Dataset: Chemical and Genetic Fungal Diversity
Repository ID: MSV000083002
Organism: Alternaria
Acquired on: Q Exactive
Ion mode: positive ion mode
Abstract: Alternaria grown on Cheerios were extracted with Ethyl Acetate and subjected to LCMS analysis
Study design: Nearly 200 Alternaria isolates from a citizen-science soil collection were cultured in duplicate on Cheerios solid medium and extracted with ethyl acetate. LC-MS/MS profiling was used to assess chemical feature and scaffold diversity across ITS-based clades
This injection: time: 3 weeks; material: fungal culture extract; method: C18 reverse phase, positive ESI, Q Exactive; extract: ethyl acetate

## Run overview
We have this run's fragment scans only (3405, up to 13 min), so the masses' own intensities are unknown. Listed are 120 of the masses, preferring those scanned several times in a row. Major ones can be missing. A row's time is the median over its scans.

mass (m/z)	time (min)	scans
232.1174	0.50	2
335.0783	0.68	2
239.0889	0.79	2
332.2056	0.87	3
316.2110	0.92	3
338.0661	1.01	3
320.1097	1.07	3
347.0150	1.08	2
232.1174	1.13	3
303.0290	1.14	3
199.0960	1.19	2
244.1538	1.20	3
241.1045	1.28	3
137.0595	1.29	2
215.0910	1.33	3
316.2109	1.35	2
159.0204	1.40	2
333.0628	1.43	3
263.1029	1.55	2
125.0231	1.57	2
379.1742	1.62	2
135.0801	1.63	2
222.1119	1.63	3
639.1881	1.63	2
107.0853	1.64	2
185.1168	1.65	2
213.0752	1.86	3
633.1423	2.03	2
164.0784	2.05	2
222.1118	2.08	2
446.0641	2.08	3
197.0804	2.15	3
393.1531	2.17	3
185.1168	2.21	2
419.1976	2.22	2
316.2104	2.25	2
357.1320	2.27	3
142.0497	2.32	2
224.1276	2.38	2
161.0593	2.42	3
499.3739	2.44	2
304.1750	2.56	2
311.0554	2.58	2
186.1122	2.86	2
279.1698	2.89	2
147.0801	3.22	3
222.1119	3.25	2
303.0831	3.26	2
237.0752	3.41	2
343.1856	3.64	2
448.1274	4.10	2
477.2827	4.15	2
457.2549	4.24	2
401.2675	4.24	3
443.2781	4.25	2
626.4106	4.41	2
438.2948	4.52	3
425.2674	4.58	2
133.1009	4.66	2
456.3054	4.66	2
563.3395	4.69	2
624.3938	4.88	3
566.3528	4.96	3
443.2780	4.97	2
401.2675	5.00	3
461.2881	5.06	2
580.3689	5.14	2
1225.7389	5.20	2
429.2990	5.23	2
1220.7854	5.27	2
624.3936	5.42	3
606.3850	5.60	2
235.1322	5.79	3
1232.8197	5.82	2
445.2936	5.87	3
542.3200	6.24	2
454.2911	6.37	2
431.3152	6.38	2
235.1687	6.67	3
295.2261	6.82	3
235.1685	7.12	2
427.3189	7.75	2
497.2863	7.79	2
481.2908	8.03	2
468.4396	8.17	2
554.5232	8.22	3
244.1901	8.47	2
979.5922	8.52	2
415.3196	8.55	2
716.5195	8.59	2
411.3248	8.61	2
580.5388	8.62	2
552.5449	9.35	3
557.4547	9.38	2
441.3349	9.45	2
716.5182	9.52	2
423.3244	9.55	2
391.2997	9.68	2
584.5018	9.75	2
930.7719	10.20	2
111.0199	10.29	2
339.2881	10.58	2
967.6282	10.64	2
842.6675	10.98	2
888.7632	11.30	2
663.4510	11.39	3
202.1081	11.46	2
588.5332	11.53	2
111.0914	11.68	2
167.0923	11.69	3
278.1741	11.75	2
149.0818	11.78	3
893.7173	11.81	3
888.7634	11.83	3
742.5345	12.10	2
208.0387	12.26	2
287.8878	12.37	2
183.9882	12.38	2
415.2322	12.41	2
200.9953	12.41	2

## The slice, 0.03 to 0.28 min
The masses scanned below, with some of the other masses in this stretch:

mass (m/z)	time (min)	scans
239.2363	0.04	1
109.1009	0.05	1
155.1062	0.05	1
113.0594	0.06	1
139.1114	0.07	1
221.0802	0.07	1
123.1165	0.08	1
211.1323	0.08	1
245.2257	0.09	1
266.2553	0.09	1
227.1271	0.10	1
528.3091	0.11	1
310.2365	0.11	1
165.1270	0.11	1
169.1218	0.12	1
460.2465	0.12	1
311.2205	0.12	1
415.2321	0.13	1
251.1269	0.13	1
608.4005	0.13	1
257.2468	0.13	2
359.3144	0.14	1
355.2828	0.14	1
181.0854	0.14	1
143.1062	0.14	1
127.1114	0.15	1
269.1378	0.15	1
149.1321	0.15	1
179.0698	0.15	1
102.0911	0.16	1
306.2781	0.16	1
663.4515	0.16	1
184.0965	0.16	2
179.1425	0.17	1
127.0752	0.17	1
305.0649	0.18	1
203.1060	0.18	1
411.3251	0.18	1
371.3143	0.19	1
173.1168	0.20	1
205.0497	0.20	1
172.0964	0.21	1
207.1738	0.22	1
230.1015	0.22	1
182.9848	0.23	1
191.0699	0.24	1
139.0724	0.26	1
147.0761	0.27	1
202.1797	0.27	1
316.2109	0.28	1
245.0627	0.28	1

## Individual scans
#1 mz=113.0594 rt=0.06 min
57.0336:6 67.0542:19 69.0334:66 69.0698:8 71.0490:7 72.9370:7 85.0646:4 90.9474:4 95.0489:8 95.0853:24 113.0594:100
The ion is C6H9O2+.
Peaks:
- 113.0594 = C6H9O2+ (precursor)
- 95.0489 = C6H7O+
- 85.0646 = C5H9O+
- 71.0490 = C4H7O+
- 69.0698 = C5H9+
- 69.0334 = C4H5O+
- 67.0542 = C5H7+
- 57.0336 = C3H5O+
Candidates for C6H10O3 [M+H-H2O]+, with the chance of each:
- (Hydroxyethyl)methacrylate, C=C(C)C(=O)OCCO (14%)
- something else (86%)

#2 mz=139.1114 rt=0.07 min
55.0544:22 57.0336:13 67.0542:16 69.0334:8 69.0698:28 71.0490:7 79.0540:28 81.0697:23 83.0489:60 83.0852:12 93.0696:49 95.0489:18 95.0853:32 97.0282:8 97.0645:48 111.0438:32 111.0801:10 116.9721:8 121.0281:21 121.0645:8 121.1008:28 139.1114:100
The ion is C9H15O+.
Peaks:
- 139.1114 = C9H15O+ (precursor)
- 121.1008 = C9H13+
- 111.0801 = C7H11O+
- 97.0645 = C6H9O+
- 95.0853 = C7H11+
- 95.0489 = C6H7O+
- 93.0696 = C7H9+
- 83.0852 = C6H11+
- 83.0489 = C5H7O+
- 81.0697 = C6H9+
- 79.0540 = C6H7+
- 71.0490 = C4H7O+
- 69.0698 = C5H9+
- 69.0334 = C4H5O+
- 67.0542 = C5H7+
- 57.0336 = C3H5O+
- 55.0544 = C4H7+

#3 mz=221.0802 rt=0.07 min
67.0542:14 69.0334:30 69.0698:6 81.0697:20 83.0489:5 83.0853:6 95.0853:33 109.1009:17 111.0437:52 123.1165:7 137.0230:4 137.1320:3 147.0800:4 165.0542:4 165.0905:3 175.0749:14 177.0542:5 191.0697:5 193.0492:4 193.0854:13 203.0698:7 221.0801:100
The ion is C12H13O4+. May be an in-source fragment.
Peaks:
- 221.0801 = C12H13O4+ (precursor)
- 203.0698 = C12H11O3+
- 193.0854 = C11H13O3+
- 193.0492 = C10H9O4+
- 191.0697 = C11H11O3+
- 177.0542 = C10H9O3+
- 175.0749 = C11H11O2+
- 165.0905 = C10H13O2+
- 165.0542 = C9H9O3+
- 147.0800 = C10H11O+
- 137.0230 = C7H5O3+
- 111.0437 = C6H7O2+
- 83.0489 = C5H7O+
- 81.0697 = C6H9+
- 69.0698 = C5H9+
- 69.0334 = C4H5O+
- 67.0542 = C5H7+

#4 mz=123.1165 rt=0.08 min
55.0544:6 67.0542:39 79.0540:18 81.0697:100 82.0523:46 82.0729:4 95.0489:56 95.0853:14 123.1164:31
The ion is C9H15+.
Peaks:
- 123.1164 = C9H15+ (precursor)
- 95.0853 = C7H11+
- 81.0697 = C6H9+
- 79.0540 = C6H7+
- 67.0542 = C5H7+
- 55.0544 = C4H7+

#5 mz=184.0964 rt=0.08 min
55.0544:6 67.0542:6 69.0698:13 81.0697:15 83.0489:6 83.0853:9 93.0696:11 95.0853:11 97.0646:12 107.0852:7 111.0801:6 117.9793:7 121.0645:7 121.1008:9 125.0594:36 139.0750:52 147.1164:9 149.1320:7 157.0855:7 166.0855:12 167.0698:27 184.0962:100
The ion is C9H14NO3+.
Peaks:
- 184.0962 = C9H14NO3+ (precursor)
- 167.0698 = C9H11O3+
- 166.0855 = C9H12NO2+
- 157.0855 = C8H13O3+
- 139.0750 = C8H11O2+
- 125.0594 = C7H9O2+
- 121.0645 = C8H9O+
- 111.0801 = C7H11O+
- 107.0852 = C8H11+
- 97.0646 = C6H9O+
- 95.0853 = C7H11+
- 93.0696 = C7H9+
- 83.0853 = C6H11+
- 83.0489 = C5H7O+
- 81.0697 = C6H9+
- 69.0698 = C5H9+
- 67.0542 = C5H7+
- 55.0544 = C4H7+

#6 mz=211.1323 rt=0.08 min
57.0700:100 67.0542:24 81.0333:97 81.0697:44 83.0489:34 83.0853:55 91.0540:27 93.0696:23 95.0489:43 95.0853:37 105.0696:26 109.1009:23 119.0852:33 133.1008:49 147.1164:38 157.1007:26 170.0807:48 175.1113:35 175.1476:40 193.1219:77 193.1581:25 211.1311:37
Precursor ion composition C12H19O3+; no structure assigned.
Peaks:
- 211.1311 = C12H19O3+ (precursor)
- 193.1219 = C12H17O2+
- 175.1113 = C12H15O+
- 157.1007 = C12H13+
- 147.1164 = C11H15+
- 133.1008 = C10H13+
- 119.0852 = C9H11+
- 109.1009 = C8H13+
- 105.0696 = C8H9+
- 95.0853 = C7H11+
- 95.0489 = C6H7O+
- 93.0696 = C7H9+
- 91.0540 = C7H7+
- 83.0853 = C6H11+
- 83.0489 = C5H7O+
- 81.0697 = C6H9+
- 81.0333 = C5H5O+
- 67.0542 = C5H7+
- 57.0700 = C4H9+

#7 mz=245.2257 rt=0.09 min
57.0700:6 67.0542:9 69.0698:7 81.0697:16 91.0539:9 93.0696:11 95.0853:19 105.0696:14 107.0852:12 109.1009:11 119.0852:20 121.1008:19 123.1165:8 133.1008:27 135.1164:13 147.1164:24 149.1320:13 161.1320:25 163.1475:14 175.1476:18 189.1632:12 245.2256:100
The ion is C18H29+.
Peaks:
- 245.2256 = C18H29+ (precursor)
- 189.1632 = C14H21+
- 175.1476 = C13H19+
- 163.1475 = C12H19+
- 161.1320 = C12H17+
- 149.1320 = C11H17+
- 147.1164 = C11H15+
- 135.1164 = C10H15+
- 133.1008 = C10H13+
- 123.1165 = C9H15+
- 121.1008 = C9H13+
- 119.0852 = C9H11+
- 109.1009 = C8H13+
- 107.0852 = C8H11+
- 105.0696 = C8H9+
- 95.0853 = C7H11+
- 93.0696 = C7H9+
- 91.0539 = C7H7+
- 81.0697 = C6H9+
- 69.0698 = C5H9+
- 67.0542 = C5H7+
- 57.0700 = C4H9+

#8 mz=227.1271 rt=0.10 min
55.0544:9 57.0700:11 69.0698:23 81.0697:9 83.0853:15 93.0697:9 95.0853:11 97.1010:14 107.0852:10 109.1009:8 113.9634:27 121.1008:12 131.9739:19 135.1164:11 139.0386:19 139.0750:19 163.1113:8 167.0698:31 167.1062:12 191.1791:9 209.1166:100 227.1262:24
Likely formula C12H18O4 ([M+H]+, ion C12H19O4+).
Peaks:
- 227.1262 = C12H19O4+ (precursor)
- 209.1166 = C12H17O3+
- 167.1062 = C10H15O2+
- 167.0698 = C9H11O3+
- 163.1113 = C11H15O+
- 139.0750 = C8H11O2+
- 139.0386 = C7H7O3+
- 135.1164 = C10H15+
- 121.1008 = C9H13+
- 109.1009 = C8H13+
- 107.0852 = C8H11+
- 97.1010 = C7H13+
- 95.0853 = C7H11+
- 93.0697 = C7H9+
- 83.0853 = C6H11+
- 81.0697 = C6H9+
- 69.0698 = C5H9+
- 57.0700 = C4H9+
- 55.0544 = C4H7+

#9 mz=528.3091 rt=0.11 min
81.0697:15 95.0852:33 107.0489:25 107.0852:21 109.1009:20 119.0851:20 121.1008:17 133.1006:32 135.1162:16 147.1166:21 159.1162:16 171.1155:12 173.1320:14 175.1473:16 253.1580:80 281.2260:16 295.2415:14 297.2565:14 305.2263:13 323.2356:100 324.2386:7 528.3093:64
The ion is C34H42NO4+.
Peaks:
- 528.3093 = C34H42NO4+ (precursor)
- 323.2356 = C23H31O+
- 305.2263 = C23H29+
- 297.2565 = C22H33+
- 295.2415 = C22H31+
- 281.2260 = C21H29+
- 253.1580 = C18H21O+
- 175.1473 = C13H19+
- 173.1320 = C13H17+
- 171.1155 = C13H15+
- 159.1162 = C12H15+
- 147.1166 = C11H15+
- 135.1162 = C10H15+
- 133.1006 = C10H13+
- 121.1008 = C9H13+
- 119.0851 = C9H11+
- 109.1009 = C8H13+
- 107.0852 = C8H11+
- 107.0489 = C7H7O+
- 95.0852 = C7H11+
- 81.0697 = C6H9+

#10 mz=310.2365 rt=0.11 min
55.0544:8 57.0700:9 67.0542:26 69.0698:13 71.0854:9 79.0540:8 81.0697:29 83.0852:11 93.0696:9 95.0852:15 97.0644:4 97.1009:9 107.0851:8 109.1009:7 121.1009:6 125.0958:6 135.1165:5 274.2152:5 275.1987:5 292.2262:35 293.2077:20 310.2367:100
The ion is C18H32NO3+.
Peaks:
- 310.2367 = C18H32NO3+ (precursor)
- 292.2262 = C18H30NO2+
- 274.2152 = C18H28NO+
- 135.1165 = C10H15+
- 125.0958 = C8H13O+
- 121.1009 = C9H13+
- 109.1009 = C8H13+
- 107.0851 = C8H11+
- 97.1009 = C7H13+
- 97.0644 = C6H9O+
- 95.0852 = C7H11+
- 93.0696 = C7H9+
- 83.0852 = C6H11+
- 81.0697 = C6H9+
- 79.0540 = C6H7+
- 71.0854 = C5H11+
- 69.0698 = C5H9+
- 67.0542 = C5H7+
- 57.0700 = C4H9+
- 55.0544 = C4H7+

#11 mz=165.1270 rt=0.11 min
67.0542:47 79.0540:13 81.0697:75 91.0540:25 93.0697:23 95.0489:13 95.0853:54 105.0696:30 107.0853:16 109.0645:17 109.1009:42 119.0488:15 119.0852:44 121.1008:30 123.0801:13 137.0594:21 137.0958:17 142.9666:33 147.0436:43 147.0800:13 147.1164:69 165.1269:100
The ion is C11H17O+.
Peaks:
- 165.1269 = C11H17O+ (precursor)
- 147.1164 = C11H15+
- 137.0958 = C9H13O+
- 123.0801 = C8H11O+
- 121.1008 = C9H13+
- 119.0852 = C9H11+
- 109.1009 = C8H13+
- 109.0645 = C7H9O+
- 107.0853 = C8H11+
- 105.0696 = C8H9+
- 95.0853 = C7H11+
- 95.0489 = C6H7O+
- 93.0697 = C7H9+
- 91.0540 = C7H7+
- 81.0697 = C6H9+
- 79.0540 = C6H7+
- 67.0542 = C5H7+

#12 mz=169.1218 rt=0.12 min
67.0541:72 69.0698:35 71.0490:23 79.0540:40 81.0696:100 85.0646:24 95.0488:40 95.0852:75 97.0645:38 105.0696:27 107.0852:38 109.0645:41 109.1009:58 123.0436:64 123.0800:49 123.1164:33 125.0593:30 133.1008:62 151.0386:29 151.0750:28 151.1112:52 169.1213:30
Formula only (level 4): ion C10H17O2+; adduct uncertain.
Peaks:
- 169.1213 = C10H17O2+ (precursor)
- 151.1112 = C10H15O+
- 133.1008 = C10H13+
- 125.0593 = C7H9O2+
- 123.1164 = C9H15+
- 123.0800 = C8H11O+
- 109.1009 = C8H13+
- 109.0645 = C7H9O+
- 107.0852 = C8H11+
- 105.0696 = C8H9+
- 97.0645 = C6H9O+
- 95.0852 = C7H11+
- 95.0488 = C6H7O+
- 85.0646 = C5H9O+
- 81.0696 = C6H9+
- 79.0540 = C6H7+
- 71.0490 = C4H7O+
- 69.0698 = C5H9+
- 67.0541 = C5H7+

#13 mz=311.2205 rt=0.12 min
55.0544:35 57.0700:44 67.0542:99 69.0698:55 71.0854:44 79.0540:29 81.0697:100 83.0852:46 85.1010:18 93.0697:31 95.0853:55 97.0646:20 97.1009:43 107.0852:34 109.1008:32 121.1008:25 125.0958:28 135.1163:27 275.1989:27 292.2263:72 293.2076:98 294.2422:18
The ion is C18H31O4+.
Peaks:
- 275.1989 = C18H27O2+
- 135.1163 = C10H15+
- 125.0958 = C8H13O+
- 121.1008 = C9H13+
- 109.1008 = C8H13+
- 107.0852 = C8H11+
- 97.1009 = C7H13+
- 97.0646 = C6H9O+
- 95.0853 = C7H11+
- 93.0697 = C7H9+
- 85.1010 = C6H13+
- 83.0852 = C6H11+
- 81.0697 = C6H9+
- 79.0540 = C6H7+
- 71.0854 = C5H11+
- 69.0698 = C5H9+
- 67.0542 = C5H7+
- 57.0700 = C4H9+
- 55.0544 = C4H7+

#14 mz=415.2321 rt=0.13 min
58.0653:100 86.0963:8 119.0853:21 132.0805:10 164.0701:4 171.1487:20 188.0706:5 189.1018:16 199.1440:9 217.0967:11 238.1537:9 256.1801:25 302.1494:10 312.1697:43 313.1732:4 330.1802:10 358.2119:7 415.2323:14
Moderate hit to Tentoxin, CC(C)CC1NC(=O)C(C)N(C)C(=O)CNC(=O)C(=Cc2ccccc2)N(C)C1=O; C22H30N4O4 as [M+H]+. The formula is firmer than the structure.
Peaks:
- 415.2323 = C22H31N4O4+ (precursor)
- 358.2119 = C20H28N3O3+
- 330.1802 = C18H24N3O3+
- 312.1697 = C18H22N3O2+
- 302.1494 = C16H20N3O3+
- 256.1801 = C16H22N3+
- 238.1537 = C12H20N3O2+
- 217.0967 = C12H13N2O2+
- 199.1440 = C10H19N2O2+
- 189.1018 = C11H13N2O+
- 188.0706 = C11H10NO2+
- 171.1487 = C9H19N2O+
- 132.0805 = C9H10N+
- 86.0963 = C5H12N+
- 58.0653 = C3H8N+

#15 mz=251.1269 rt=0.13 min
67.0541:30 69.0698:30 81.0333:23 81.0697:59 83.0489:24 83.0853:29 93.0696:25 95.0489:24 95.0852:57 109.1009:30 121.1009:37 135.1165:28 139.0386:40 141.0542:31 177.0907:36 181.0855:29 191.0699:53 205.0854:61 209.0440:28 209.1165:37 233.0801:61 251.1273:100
The ion is C14H19O4+.
Peaks:
- 251.1273 = C14H19O4+ (precursor)
- 209.1165 = C12H17O3+
- 205.0854 = C12H13O3+
- 191.0699 = C11H11O3+
- 181.0855 = C10H13O3+
- 177.0907 = C11H13O2+
- 141.0542 = C7H9O3+
- 139.0386 = C7H7O3+
- 135.1165 = C10H15+
- 121.1009 = C9H13+
- 109.1009 = C8H13+
- 95.0852 = C7H11+
- 95.0489 = C6H7O+
- 93.0696 = C7H9+
- 83.0853 = C6H11+
- 83.0489 = C5H7O+
- 81.0697 = C6H9+
- 81.0333 = C5H5O+
- 69.0698 = C5H9+
- 67.0541 = C5H7+

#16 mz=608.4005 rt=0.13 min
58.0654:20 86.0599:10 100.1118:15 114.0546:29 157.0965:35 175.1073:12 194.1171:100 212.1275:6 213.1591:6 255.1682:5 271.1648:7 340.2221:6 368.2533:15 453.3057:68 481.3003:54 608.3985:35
Likely formula C31H53N5O7 ([M+H]+, ion C31H54N5O7+).
Peaks:
- 608.3985 = C31H54N5O7+ (precursor)
- 481.3003 = C24H41N4O6+
- 453.3057 = C23H41N4O5+
- 368.2533 = C19H34N3O4+
- 340.2221 = C17H30N3O4+
- 271.1648 = C13H23N2O4+
- 213.1591 = C11H21N2O2+
- 212.1275 = C11H18NO3+
- 194.1171 = C11H16NO2+
- 175.1073 = C7H15N2O3+
- 157.0965 = C7H13N2O2+
- 114.0546 = C5H8NO2+
- 100.1118 = C6H14N+
- 86.0599 = C4H8NO+
- 58.0654 = C3H8N+
Candidates for C31H53N5O7 [M+H]+, with the chance of each:
- CCC(C)C1NC(=O)C2CCCN2C(=O)C(C(C)CC)OC(=O)CCNC(=O)C(C)N(C)C(=O)C(C(C)CC)N(C)C1=O (7%)
- CCC(C)C1N=C(O)C2CCCN2C(=O)C(CC(C)C)OC(=O)CCN=C(O)C(C)N(C)C(=O)C(C(C)CC)N(C)C1=O (6%)
- something else (87%)

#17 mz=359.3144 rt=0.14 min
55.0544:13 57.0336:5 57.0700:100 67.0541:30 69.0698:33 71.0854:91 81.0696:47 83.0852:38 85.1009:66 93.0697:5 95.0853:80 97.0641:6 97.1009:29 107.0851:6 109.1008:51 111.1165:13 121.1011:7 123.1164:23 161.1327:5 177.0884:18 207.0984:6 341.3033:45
Likely formula C21H42O4 ([M+H]+, ion C21H43O4+).
Peaks:
- 341.3033 = C21H41O3+
- 161.1327 = C12H17+
- 123.1164 = C9H15+
- 121.1011 = C9H13+
- 111.1165 = C8H15+
- 109.1008 = C8H13+
- 107.0851 = C8H11+
- 97.1009 = C7H13+
- 97.0641 = C6H9O+
- 95.0853 = C7H11+
- 93.0697 = C7H9+
- 85.1009 = C6H13+
- 83.0852 = C6H11+
- 81.0696 = C6H9+
- 71.0854 = C5H11+
- 69.0698 = C5H9+
- 67.0541 = C5H7+
- 57.0700 = C4H9+
- 57.0336 = C3H5O+
- 55.0544 = C4H7+

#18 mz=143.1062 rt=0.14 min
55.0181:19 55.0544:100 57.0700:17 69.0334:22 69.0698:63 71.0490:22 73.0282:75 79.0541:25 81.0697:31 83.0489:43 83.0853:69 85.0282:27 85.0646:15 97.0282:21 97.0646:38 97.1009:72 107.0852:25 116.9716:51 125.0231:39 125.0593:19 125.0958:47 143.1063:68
Likely formula C8H14O2 ([M+H]+, ion C8H15O2+).
Peaks:
- 143.1063 = C8H15O2+ (precursor)
- 125.0958 = C8H13O+
- 107.0852 = C8H11+
- 97.1009 = C7H13+
- 97.0646 = C6H9O+
- 85.0646 = C5H9O+
- 85.0282 = C4H5O2+
- 83.0853 = C6H11+
- 83.0489 = C5H7O+
- 81.0697 = C6H9+
- 79.0541 = C6H7+
- 73.0282 = C3H5O2+
- 71.0490 = C4H7O+
- 69.0698 = C5H9+
- 69.0334 = C4H5O+
- 57.0700 = C4H9+
- 55.0544 = C4H7+
- 55.0181 = C3H3O+

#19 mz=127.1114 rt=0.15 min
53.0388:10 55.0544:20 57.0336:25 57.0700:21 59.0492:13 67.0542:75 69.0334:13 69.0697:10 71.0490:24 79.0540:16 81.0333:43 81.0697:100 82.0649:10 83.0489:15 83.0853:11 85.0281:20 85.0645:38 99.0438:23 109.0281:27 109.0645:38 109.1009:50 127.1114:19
Likely formula C8H14O ([M+H]+, ion C8H15O+).
Peaks:
- 127.1114 = C8H15O+ (precursor)
- 109.1009 = C8H13+
- 85.0645 = C5H9O+
- 83.0853 = C6H11+
- 83.0489 = C5H7O+
- 81.0697 = C6H9+
- 79.0540 = C6H7+
- 71.0490 = C4H7O+
- 69.0697 = C5H9+
- 69.0334 = C4H5O+
- 67.0542 = C5H7+
- 59.0492 = C3H7O+
- 57.0700 = C4H9+
- 57.0336 = C3H5O+
- 55.0544 = C4H7+
- 53.0388 = C4H5+

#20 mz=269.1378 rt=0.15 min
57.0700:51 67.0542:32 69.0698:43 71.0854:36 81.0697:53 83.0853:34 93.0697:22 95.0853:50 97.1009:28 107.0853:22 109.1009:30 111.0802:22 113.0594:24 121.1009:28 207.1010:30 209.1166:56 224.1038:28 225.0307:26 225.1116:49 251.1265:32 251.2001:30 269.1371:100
The ion is C14H21O5+.
Peaks:
- 269.1371 = C14H21O5+ (precursor)
- 251.1265 = C14H19O4+
- 225.1116 = C12H17O4+
- 224.1038 = C12H16O4+•
- 209.1166 = C12H17O3+
- 207.1010 = C12H15O3+
- 121.1009 = C9H13+
- 113.0594 = C6H9O2+
- 111.0802 = C7H11O+
- 109.1009 = C8H13+
- 107.0853 = C8H11+
- 97.1009 = C7H13+
- 95.0853 = C7H11+
- 93.0697 = C7H9+
- 83.0853 = C6H11+
- 81.0697 = C6H9+
- 71.0854 = C5H11+
- 69.0698 = C5H9+
- 67.0542 = C5H7+
- 57.0700 = C4H9+

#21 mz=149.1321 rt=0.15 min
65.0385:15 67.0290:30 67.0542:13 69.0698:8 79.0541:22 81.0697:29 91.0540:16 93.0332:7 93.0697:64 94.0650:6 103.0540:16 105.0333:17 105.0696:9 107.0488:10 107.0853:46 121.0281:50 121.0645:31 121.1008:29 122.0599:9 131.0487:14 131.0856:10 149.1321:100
The ion is C11H17+.
Peaks:
- 149.1321 = C11H17+ (precursor)
- 121.1008 = C9H13+
- 107.0853 = C8H11+
- 105.0696 = C8H9+
- 93.0697 = C7H9+
- 91.0540 = C7H7+
- 81.0697 = C6H9+
- 79.0541 = C6H7+
- 69.0698 = C5H9+
- 67.0542 = C5H7+
- 65.0385 = C5H5+

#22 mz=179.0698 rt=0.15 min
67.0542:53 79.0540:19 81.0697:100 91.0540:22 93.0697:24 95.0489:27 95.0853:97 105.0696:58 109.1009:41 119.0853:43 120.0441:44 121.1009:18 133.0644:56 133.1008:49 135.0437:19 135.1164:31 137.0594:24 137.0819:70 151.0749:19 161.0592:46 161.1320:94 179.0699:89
The ion is C10H11O3+.
Peaks:
- 179.0699 = C10H11O3+ (precursor)
- 161.0592 = C10H9O2+
- 151.0749 = C9H11O2+
- 137.0594 = C8H9O2+
- 135.0437 = C8H7O2+
- 133.0644 = C9H9O+
- 105.0696 = C8H9+
- 95.0853 = C7H11+
- 95.0489 = C6H7O+
- 93.0697 = C7H9+
- 91.0540 = C7H7+
- 81.0697 = C6H9+
- 79.0540 = C6H7+
- 67.0542 = C5H7+

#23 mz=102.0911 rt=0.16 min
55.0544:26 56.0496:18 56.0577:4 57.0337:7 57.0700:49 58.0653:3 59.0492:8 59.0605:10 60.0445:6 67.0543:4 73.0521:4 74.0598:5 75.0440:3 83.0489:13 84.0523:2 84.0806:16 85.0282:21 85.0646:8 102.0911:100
The ion is C5H12NO+.
Peaks:
- 102.0911 = C5H12NO+ (precursor)
- 85.0646 = C5H9O+
- 84.0806 = C5H10N+
- 74.0598 = C3H8NO+
- 67.0543 = C5H7+
- 60.0445 = C2H6NO+
- 59.0492 = C3H7O+
- 58.0653 = C3H8N+
- 57.0700 = C4H9+
- 57.0337 = C3H5O+
- 56.0496 = C3H6N+
- 55.0544 = C4H7+

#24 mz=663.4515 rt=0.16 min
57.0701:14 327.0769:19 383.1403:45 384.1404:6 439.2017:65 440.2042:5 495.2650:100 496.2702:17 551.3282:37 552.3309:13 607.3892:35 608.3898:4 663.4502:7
Formula C42H63O4P, ion [M+H]+. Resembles Tris(2,4-di-tert-butylphenyl)phosphate (CC(C)(C)c1ccc(OP(=O)(Oc2ccc(C(C)(C)C)cc2C(C)(C)C)Oc2ccc(C(C)(C)C)cc2C(C)(C)C)c(C(C)(C)C)c1) but not peak for peak; possibly an isomer.
Peaks:
- 663.4502 = C42H64O4P+ (precursor)
- 607.3892 = C38H56O4P+
- 551.3282 = C34H48O4P+
- 495.2650 = C30H40O4P+
- 439.2017 = C26H32O4P+
- 383.1403 = C22H24O4P+
- 327.0769 = C18H16O4P+

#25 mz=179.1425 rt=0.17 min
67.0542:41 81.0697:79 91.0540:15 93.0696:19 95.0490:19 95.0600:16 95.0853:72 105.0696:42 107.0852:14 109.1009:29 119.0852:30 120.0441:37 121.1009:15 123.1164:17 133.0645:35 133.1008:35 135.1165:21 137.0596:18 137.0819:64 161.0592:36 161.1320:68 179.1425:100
The ion is C12H19O+. May be an in-source fragment.
Peaks:
- 179.1425 = C12H19O+ (precursor)
- 161.1320 = C12H17+
- 135.1165 = C10H15+
- 133.1008 = C10H13+
- 123.1164 = C9H15+
- 121.1009 = C9H13+
- 119.0852 = C9H11+
- 109.1009 = C8H13+
- 107.0852 = C8H11+
- 105.0696 = C8H9+
- 95.0853 = C7H11+
- 95.0490 = C6H7O+
- 93.0696 = C7H9+
- 91.0540 = C7H7+
- 81.0697 = C6H9+
- 67.0542 = C5H7+

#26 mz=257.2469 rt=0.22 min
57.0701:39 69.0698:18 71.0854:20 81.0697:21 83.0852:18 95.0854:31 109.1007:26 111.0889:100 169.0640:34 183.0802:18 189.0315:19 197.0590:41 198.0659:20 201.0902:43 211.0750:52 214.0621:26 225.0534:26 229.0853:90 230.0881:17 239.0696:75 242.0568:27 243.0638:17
Best ion formula, uncertain: C16H33O2+. This scan alone may not settle the call.

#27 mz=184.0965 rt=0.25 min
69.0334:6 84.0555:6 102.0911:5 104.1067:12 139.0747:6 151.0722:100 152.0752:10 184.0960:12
Best ion formula, uncertain: C9H14NO3+. Some main peaks are unassigned, so the spectrum may be mixed.

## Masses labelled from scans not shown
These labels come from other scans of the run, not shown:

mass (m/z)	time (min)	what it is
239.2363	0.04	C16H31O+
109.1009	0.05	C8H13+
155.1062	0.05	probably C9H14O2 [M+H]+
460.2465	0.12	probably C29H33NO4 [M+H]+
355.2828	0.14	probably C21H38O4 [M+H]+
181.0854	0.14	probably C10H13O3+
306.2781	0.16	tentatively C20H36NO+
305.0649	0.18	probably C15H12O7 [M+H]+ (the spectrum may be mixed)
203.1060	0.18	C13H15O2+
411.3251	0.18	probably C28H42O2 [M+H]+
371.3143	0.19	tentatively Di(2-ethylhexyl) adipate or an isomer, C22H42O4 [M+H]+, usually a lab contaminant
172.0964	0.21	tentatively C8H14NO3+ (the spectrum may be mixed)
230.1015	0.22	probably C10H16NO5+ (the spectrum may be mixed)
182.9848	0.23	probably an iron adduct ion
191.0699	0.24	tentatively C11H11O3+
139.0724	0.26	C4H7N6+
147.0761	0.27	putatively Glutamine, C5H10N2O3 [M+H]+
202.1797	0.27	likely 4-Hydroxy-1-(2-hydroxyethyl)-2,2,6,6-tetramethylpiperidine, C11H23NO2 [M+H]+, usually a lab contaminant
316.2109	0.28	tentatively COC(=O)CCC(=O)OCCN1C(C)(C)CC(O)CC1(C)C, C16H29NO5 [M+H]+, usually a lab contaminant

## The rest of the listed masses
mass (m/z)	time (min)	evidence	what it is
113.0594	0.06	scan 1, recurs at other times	C6H9O2+ (perhaps background, or a peak's tail)
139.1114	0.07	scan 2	C9H15O+
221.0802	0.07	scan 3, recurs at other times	C12H13O4+ (perhaps background, or a peak's tail)
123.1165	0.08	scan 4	C9H15+
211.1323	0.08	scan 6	C12H19O3+
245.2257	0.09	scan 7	C18H29+
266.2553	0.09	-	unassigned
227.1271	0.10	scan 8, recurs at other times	probably C12H18O4 [M+H]+ (perhaps background, or a peak's tail)
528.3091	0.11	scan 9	C34H42NO4+
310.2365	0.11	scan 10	C18H32NO3+
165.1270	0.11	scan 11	C11H17O+
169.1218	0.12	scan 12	C10H17O2+
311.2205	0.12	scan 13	C18H31O4+
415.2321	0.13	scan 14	tentatively Tentoxin or an isomer, C22H30N4O4 [M+H]+
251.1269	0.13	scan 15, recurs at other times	C14H19O4+ (perhaps background, or a peak's tail)
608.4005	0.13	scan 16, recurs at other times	probably C31H53N5O7 [M+H]+ (perhaps background, or a peak's tail)
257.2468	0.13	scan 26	tentatively C16H33O2+
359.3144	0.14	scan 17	probably C21H42O4 [M+H]+
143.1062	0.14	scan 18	probably C8H14O2 [M+H]+
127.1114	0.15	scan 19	probably C8H14O [M+H]+
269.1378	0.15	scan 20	C14H21O5+
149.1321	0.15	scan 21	C11H17+
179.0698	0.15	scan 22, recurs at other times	C10H11O3+ (perhaps background, or a peak's tail)
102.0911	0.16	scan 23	C5H12NO+
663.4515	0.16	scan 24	tentatively Tris(2,4-di-tert-butylphenyl)phosphate or an isomer, C42H63O4P [M+H]+, usually a lab contaminant
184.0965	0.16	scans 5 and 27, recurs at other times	C9H14NO3+ (perhaps background, or a peak's tail)
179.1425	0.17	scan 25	C12H19O+
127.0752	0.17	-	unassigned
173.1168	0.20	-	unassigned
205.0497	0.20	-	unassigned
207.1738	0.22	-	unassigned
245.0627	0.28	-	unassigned